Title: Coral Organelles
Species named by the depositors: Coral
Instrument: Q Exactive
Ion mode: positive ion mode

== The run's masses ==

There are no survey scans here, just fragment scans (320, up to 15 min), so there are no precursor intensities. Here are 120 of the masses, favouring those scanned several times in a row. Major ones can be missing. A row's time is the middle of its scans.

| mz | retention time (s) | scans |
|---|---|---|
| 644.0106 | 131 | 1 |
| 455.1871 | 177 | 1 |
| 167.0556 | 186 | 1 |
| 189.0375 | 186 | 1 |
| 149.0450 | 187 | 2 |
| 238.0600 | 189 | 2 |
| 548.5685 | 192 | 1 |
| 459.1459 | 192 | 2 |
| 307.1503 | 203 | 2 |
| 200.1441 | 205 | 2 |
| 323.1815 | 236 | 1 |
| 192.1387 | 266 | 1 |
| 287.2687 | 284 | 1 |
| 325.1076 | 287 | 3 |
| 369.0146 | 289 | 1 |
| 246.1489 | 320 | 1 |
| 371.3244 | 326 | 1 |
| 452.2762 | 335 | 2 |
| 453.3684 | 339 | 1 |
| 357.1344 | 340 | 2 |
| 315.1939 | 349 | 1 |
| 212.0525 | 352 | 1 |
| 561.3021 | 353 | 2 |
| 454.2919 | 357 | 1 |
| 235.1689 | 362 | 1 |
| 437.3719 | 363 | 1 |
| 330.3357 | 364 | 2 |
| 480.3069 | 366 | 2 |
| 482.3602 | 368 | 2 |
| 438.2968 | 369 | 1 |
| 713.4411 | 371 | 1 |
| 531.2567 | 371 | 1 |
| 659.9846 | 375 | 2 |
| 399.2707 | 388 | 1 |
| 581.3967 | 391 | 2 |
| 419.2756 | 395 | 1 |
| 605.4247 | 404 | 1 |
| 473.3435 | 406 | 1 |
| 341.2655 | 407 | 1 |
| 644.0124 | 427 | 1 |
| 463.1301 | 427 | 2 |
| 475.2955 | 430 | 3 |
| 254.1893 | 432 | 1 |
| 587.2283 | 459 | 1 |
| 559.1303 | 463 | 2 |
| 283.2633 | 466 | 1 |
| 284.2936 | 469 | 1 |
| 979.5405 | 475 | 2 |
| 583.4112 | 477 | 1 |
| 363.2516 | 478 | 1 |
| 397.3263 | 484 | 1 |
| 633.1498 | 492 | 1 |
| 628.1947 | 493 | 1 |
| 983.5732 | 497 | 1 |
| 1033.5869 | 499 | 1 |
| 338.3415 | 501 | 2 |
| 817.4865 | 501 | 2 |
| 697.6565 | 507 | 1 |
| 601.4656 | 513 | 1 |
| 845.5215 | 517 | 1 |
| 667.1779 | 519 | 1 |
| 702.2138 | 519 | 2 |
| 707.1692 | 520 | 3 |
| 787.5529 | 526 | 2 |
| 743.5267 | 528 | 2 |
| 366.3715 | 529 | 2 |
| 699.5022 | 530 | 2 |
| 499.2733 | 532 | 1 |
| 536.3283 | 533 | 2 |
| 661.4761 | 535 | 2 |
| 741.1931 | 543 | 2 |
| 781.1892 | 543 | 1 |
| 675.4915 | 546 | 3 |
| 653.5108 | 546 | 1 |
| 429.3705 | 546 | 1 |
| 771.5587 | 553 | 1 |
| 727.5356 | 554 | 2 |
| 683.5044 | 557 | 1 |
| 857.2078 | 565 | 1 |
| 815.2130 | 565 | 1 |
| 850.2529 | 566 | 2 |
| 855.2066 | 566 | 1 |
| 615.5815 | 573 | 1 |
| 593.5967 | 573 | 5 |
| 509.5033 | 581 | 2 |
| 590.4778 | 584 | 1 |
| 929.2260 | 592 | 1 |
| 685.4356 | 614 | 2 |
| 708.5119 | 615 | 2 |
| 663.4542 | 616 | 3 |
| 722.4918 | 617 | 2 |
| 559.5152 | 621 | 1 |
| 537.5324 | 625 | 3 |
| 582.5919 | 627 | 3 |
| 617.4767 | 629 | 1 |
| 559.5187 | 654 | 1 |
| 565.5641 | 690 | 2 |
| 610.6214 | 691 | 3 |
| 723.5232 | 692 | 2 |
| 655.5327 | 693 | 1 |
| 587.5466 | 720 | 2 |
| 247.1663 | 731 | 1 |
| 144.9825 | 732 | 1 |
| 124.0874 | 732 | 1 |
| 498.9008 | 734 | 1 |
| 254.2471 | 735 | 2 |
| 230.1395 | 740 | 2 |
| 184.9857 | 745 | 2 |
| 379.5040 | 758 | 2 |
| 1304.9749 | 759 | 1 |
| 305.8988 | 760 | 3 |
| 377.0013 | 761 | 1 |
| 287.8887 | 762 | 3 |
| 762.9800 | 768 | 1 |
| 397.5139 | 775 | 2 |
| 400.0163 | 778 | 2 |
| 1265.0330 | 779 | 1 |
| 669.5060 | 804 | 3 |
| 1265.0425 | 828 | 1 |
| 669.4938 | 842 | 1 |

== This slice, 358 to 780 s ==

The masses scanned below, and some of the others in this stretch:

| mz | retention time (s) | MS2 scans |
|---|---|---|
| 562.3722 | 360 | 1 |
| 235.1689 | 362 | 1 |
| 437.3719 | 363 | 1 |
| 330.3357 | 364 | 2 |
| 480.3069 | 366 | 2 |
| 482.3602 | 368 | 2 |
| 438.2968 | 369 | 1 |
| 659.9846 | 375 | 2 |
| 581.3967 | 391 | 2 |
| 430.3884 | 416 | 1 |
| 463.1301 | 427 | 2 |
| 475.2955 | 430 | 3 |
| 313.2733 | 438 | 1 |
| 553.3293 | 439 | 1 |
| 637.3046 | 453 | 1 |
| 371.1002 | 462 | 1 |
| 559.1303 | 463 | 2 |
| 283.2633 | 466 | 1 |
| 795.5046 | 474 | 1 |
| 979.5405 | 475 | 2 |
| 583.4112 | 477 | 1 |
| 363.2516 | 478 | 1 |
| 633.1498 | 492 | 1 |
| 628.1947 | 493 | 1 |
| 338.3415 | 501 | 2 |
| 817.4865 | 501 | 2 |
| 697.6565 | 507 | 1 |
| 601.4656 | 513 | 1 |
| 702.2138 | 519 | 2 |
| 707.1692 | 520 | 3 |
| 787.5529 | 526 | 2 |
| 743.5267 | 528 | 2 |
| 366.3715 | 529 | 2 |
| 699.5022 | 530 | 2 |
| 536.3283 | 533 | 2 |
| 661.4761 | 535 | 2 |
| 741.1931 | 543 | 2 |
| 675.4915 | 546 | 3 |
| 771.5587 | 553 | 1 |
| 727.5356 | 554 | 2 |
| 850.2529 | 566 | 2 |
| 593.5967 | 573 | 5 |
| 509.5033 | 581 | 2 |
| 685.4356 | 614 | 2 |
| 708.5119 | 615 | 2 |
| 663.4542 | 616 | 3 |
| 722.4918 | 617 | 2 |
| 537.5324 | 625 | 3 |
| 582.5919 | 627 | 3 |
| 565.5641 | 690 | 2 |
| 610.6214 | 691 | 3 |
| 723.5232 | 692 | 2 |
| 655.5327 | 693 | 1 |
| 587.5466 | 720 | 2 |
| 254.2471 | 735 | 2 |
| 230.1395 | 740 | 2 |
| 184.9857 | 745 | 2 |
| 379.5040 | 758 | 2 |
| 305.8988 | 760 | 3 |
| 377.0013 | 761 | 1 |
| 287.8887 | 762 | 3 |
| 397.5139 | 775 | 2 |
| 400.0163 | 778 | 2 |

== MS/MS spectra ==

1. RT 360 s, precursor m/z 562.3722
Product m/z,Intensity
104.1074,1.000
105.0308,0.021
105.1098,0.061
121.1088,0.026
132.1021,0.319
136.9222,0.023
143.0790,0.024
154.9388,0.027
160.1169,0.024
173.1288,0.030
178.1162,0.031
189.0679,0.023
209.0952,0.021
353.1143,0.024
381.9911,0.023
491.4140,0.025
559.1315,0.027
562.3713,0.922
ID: [M+H]+ of C32H51NO7; a weak lead is LDGCC 22:6, CCC=CCC=CCC=CCC=CCC=CCC=CCCC(=O)OCC(O)COC(OCC[N+](C)(C)C)C(=O)[O-] or something close to it. This scan alone may not settle the call.
Assigned peaks:
562.3713: C32H52NO7+ precursor
132.1021: C6H14NO2+
104.1074: C5H14NO+

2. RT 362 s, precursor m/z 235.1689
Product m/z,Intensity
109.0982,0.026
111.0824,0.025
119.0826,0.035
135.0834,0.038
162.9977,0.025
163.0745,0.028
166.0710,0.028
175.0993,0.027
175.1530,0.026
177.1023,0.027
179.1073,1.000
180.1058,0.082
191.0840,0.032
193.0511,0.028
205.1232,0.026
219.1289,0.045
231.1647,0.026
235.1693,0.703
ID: Likely 3,5-Ditert-butyl-4-hydroxybenzaldehyde, CC(C)(C)c1cc(C=O)cc(C(C)(C)C)c1O (C15H22O2, [M+H]+). This scan alone may not settle the call.
Assigned peaks:
235.1693: C15H23O2+ precursor
179.1073: C11H15O2+ from *c1cc(C=O)cc(C(C)(C)C)c1O
Candidates for C15H22O2 [M+H]+, with the chance of each:
3,5-Ditert-butyl-4-hydroxybenzaldehyde, CC(C)(C)c1cc(C=O)cc(C(C)(C)C)c1O (85%)
3,5-Di-tert-butylsalicylaldehyde, CC(C)(C)c1cc(C=O)c(O)c(C(C)(C)C)c1 (4%)
something else (11%)

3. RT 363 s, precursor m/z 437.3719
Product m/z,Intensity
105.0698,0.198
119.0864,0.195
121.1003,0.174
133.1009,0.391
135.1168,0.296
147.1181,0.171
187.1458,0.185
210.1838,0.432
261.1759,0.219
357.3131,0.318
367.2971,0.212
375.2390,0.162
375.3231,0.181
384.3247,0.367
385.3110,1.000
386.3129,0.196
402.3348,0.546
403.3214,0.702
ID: Mass differences fit H2O + NH3 to 402.3348. Fragments with one fitting formula: 135.1168 C10H15+, 133.1009 C10H13+, 105.0698 C8H9+. Formula: undetermined. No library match.

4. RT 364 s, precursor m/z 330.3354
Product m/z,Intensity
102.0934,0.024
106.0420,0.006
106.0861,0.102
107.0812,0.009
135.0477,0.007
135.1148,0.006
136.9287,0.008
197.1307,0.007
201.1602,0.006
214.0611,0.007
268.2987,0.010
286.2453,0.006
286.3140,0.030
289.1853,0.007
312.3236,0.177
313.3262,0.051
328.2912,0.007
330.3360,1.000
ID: Ion formula C20H44NO2+; adduct and structure open.

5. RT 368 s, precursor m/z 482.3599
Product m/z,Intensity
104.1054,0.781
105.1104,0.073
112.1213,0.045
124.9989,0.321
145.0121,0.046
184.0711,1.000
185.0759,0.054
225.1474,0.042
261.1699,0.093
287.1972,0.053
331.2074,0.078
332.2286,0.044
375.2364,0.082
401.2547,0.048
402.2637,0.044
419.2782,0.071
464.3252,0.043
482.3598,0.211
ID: Ion formula C24H53NO6P+; adduct and structure open. This scan alone may not settle the call. Some main peaks are unassigned, so the spectrum may be mixed.

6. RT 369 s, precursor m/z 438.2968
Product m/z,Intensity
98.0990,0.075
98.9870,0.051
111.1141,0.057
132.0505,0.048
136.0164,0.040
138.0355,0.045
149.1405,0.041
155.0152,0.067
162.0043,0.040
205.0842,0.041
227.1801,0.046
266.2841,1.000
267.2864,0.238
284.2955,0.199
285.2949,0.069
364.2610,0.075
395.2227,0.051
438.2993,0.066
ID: Best ion formula, uncertain: C21H45NO6P+. This scan alone may not settle the call.
Assigned peaks:
438.2993: C21H45NO6P+ precursor
364.2610: C18H39NO4P+ loss of C3H6O2
284.2955: C18H38NO+
266.2841: C18H36N+
227.1801: C17H23+

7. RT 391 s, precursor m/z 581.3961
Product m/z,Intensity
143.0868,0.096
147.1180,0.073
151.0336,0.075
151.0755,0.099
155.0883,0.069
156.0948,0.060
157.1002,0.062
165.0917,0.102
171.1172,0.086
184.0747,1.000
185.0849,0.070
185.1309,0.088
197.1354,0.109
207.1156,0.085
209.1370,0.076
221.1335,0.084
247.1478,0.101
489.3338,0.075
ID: Fragments with one fitting formula: 171.1172 C13H15+, 165.0917 C10H13O2+. Formula: undetermined. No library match.

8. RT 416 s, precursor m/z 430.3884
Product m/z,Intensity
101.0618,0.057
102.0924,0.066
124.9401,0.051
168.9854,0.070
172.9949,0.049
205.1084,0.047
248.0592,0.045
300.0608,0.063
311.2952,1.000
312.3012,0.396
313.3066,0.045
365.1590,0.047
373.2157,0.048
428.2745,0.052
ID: [M]+ of C25H52NO4; a weak lead is bis(2-hydroxyethyl)-methyl-(2-octadecanoyloxyethyl)azanium, CCCCCCCCCCCCCCCCCC(=O)OCC[N+](C)(CCO)CCO or something close to it.
Assigned peaks:
311.2952: C20H39O2+

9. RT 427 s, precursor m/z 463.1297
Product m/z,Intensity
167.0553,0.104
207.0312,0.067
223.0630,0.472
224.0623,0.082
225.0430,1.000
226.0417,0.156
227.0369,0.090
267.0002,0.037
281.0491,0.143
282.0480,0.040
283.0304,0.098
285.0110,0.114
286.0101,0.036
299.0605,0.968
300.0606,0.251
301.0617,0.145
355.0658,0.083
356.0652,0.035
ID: Formula: undetermined. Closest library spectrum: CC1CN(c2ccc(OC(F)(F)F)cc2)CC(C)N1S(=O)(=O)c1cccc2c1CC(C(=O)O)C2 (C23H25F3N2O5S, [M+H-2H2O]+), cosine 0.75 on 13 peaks; too weak to name it.

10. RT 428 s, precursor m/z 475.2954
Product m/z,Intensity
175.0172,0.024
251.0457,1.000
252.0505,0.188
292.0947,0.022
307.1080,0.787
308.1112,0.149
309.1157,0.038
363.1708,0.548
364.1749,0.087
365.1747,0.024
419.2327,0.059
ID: Best ion formula, uncertain: C28H44O4P+. This scan alone may not settle the call.

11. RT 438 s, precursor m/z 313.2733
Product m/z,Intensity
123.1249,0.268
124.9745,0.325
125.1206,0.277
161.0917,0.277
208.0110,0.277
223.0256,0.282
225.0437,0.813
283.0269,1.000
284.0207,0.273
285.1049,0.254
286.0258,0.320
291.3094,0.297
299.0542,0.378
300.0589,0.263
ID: Reads as siloxane background ion. This scan alone may not settle the call.

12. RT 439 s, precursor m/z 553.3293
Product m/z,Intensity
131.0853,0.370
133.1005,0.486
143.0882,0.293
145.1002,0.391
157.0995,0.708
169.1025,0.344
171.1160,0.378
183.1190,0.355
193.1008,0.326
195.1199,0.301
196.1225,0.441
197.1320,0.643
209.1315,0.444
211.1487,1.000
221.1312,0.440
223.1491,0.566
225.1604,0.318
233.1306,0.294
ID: Fragments with one fitting formula: 131.0853 C10H11+. Formula: undetermined. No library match.

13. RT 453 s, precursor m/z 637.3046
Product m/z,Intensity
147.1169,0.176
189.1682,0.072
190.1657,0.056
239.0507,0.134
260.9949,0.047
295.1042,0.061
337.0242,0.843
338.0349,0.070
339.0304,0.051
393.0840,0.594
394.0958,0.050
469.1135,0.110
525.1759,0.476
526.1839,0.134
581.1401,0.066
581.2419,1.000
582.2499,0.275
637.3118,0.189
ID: Best ion formula, uncertain: C33H51O8P2+.
Assigned peaks:
582.2499: C29H44O8P2+•
581.2419: C29H43O8P2+ loss of C4H8
337.0242: C11H15O8P2+
147.1169: C11H15+
Candidates for C33H50O8P2 [M+H]+, with the chance of each:
CC(C)(C)c1ccc(OP2(=O)OCC3(CO2)COP(=O)(Oc2ccc(C(C)(C)C)cc2C(C)(C)C)OC3)c(C(C)(C)C)c1 (47%)
something else (53%)

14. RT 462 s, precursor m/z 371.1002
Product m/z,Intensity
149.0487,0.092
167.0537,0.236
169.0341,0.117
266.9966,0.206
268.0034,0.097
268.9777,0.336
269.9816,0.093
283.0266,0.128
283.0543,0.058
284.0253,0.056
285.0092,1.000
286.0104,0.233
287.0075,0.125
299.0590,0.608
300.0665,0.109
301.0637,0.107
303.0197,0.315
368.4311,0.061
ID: Reads as siloxane background ion.

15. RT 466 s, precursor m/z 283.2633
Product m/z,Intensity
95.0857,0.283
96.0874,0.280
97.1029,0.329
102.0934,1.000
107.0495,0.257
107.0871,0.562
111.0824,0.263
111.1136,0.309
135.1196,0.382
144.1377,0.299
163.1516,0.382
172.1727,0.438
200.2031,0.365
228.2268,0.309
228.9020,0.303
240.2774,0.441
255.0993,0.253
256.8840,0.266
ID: Best ion formula, uncertain: C18H35O2+. Some main peaks are unassigned, so the spectrum may be mixed.

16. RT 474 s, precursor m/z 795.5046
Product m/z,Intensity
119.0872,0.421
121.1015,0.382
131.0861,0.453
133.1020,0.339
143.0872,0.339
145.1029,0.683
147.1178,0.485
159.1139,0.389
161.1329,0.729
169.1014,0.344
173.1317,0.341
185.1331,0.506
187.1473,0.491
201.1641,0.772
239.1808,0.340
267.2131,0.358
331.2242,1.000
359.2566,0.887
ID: Fragments with one fitting formula: 169.1014 C13H13+, 161.1329 C12H17+, 131.0861 C10H11+, 121.1015 C9H13+. Formula: undetermined. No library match.

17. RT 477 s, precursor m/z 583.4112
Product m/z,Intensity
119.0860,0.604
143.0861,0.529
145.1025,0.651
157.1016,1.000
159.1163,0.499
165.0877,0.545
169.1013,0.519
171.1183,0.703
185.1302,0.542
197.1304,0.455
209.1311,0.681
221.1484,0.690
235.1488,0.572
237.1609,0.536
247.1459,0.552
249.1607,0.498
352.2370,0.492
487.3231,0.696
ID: Best ion formula, uncertain: C35H55N2O5+.
Assigned peaks:
487.3231: C33H43O3+
352.2370: C19H32N2O4+•
249.1607: C14H21N2O2+
237.1609: C13H21N2O2+
235.1488: C18H19+
169.1013: C13H13+
165.0877: C5H13N2O4+
159.1163: C12H15+
157.1016: C12H13+
143.0861: C11H11+
119.0860: C9H11+

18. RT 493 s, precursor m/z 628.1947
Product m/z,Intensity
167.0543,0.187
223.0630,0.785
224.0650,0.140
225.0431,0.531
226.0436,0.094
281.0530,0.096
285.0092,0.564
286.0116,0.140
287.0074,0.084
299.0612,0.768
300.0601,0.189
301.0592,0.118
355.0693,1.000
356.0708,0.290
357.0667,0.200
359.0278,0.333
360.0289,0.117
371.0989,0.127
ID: Reads as siloxane background ion.

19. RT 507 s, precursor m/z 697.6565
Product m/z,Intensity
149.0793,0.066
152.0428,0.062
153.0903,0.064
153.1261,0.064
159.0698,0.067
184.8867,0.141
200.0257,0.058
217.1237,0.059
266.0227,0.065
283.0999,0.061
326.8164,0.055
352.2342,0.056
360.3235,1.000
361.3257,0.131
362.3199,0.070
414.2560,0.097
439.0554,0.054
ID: Best ion formula, uncertain: C44H86N2NaO2+. Another ion of the same compound would help confirm this.
Assigned peaks:
360.3235: C22H43NNaO+
153.0903: C9H13O2+

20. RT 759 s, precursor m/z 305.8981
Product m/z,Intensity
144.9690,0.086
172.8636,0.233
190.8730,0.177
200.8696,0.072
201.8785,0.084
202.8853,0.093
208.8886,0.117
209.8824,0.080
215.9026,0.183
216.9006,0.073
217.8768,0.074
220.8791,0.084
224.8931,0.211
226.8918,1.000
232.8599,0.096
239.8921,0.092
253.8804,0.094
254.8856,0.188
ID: Reads as inorganic or metal-containing ion.

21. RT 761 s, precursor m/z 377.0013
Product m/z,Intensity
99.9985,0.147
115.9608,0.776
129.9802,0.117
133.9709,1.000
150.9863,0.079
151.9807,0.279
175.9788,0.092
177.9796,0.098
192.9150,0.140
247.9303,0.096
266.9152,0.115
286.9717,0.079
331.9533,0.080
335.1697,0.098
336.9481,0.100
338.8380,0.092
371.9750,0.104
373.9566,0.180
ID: Reads as inorganic or metal-containing ion.

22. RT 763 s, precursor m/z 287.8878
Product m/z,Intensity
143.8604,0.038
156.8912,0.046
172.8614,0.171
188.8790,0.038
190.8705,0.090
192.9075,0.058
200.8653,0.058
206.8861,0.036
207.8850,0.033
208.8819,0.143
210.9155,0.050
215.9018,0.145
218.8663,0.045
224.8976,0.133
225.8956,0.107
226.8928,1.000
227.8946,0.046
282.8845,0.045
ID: Reads as inorganic or metal-containing ion.

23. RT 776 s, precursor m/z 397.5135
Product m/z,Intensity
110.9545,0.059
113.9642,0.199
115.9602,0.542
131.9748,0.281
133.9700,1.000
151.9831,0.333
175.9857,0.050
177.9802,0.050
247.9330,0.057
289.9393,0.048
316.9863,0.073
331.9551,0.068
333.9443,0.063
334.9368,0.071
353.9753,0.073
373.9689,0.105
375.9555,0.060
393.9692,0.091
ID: Reads as inorganic or metal-containing ion.

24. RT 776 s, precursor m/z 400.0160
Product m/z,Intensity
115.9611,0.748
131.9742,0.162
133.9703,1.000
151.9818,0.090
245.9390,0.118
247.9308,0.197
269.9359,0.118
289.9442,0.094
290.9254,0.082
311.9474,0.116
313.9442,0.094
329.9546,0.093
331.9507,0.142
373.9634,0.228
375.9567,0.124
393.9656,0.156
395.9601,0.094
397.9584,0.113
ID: Reads as inorganic or metal-containing ion.

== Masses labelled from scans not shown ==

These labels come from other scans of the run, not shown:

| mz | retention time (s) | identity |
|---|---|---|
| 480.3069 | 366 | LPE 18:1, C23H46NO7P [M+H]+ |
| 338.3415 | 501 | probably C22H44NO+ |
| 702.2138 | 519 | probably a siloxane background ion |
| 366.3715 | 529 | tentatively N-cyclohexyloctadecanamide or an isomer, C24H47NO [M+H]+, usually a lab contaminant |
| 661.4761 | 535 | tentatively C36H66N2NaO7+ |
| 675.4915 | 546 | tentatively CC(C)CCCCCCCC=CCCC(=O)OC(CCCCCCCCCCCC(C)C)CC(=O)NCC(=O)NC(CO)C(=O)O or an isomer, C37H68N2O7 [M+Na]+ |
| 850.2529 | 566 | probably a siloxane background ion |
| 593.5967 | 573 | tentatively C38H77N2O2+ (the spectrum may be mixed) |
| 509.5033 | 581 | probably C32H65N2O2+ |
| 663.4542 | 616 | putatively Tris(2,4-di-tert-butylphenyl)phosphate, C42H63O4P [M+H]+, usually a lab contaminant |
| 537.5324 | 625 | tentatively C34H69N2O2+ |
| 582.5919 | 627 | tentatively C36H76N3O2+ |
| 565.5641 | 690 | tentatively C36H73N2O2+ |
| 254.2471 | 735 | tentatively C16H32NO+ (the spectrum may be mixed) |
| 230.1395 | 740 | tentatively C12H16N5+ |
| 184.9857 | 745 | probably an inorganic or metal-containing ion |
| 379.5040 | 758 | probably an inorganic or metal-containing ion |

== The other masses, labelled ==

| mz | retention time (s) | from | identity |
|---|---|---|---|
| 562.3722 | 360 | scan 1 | tentatively LDGCC 22:6 or an isomer, C32H51NO7 [M+H]+ |
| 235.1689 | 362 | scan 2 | likely 3,5-Ditert-butyl-4-hydroxybenzaldehyde, C15H22O2 [M+H]+, usually a lab contaminant |
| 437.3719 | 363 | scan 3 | unknown |
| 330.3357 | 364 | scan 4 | probably C20H44NO2+ |
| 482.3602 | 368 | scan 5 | probably C24H53NO6P+ (the spectrum may be mixed) |
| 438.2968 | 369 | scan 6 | tentatively C21H45NO6P+ |
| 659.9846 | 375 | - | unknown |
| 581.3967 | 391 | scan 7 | unknown |
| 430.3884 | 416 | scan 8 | tentatively bis(2-hydroxyethyl)-methyl-(2-octadecanoyloxyethyl)azanium or an isomer, C25H52NO4 [M]+, usually a lab contaminant |
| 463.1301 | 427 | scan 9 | unknown |
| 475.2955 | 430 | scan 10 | tentatively C28H44O4P+ |
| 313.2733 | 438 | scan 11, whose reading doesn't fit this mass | unknown |
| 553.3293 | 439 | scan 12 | unknown |
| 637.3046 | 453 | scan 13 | tentatively C33H51O8P2+ |
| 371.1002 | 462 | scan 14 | probably a siloxane background ion |
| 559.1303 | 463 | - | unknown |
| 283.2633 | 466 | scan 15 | tentatively C18H35O2+ (the spectrum may be mixed) |
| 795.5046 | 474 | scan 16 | unknown |
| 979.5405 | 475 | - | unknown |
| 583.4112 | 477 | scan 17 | tentatively C35H55N2O5+ |
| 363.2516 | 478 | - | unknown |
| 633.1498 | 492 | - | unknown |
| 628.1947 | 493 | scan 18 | probably a siloxane background ion |
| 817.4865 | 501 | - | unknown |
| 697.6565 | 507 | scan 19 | tentatively C44H86N2NaO2+ |
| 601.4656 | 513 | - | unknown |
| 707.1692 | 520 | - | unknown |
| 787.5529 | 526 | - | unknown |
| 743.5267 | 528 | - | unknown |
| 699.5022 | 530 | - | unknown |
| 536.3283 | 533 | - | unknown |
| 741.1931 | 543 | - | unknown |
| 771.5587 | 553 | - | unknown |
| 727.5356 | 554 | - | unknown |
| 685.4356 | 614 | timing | probably [M+Na]+ of the molecule that gives 663.4542 (putatively Tris(2,4-di-tert-butylphenyl)phosphate), usually a lab contaminant |
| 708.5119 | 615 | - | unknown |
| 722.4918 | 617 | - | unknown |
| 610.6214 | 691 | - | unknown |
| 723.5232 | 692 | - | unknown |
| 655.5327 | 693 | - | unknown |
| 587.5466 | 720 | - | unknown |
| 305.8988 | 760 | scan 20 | probably an inorganic or metal-containing ion |
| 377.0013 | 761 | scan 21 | probably an inorganic or metal-containing ion |
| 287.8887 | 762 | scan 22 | probably an inorganic or metal-containing ion |
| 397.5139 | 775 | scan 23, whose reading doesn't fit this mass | unknown |
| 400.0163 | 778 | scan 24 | probably an inorganic or metal-containing ion |

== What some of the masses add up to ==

- At 616 s, 2 masses probably come from one molecule, putatively Tris(2,4-di-tert-butylphenyl)phosphate (C42H63O4P), usually a lab contaminant: 663.4542 [M+H]+ and 685.4356 [M+Na]+.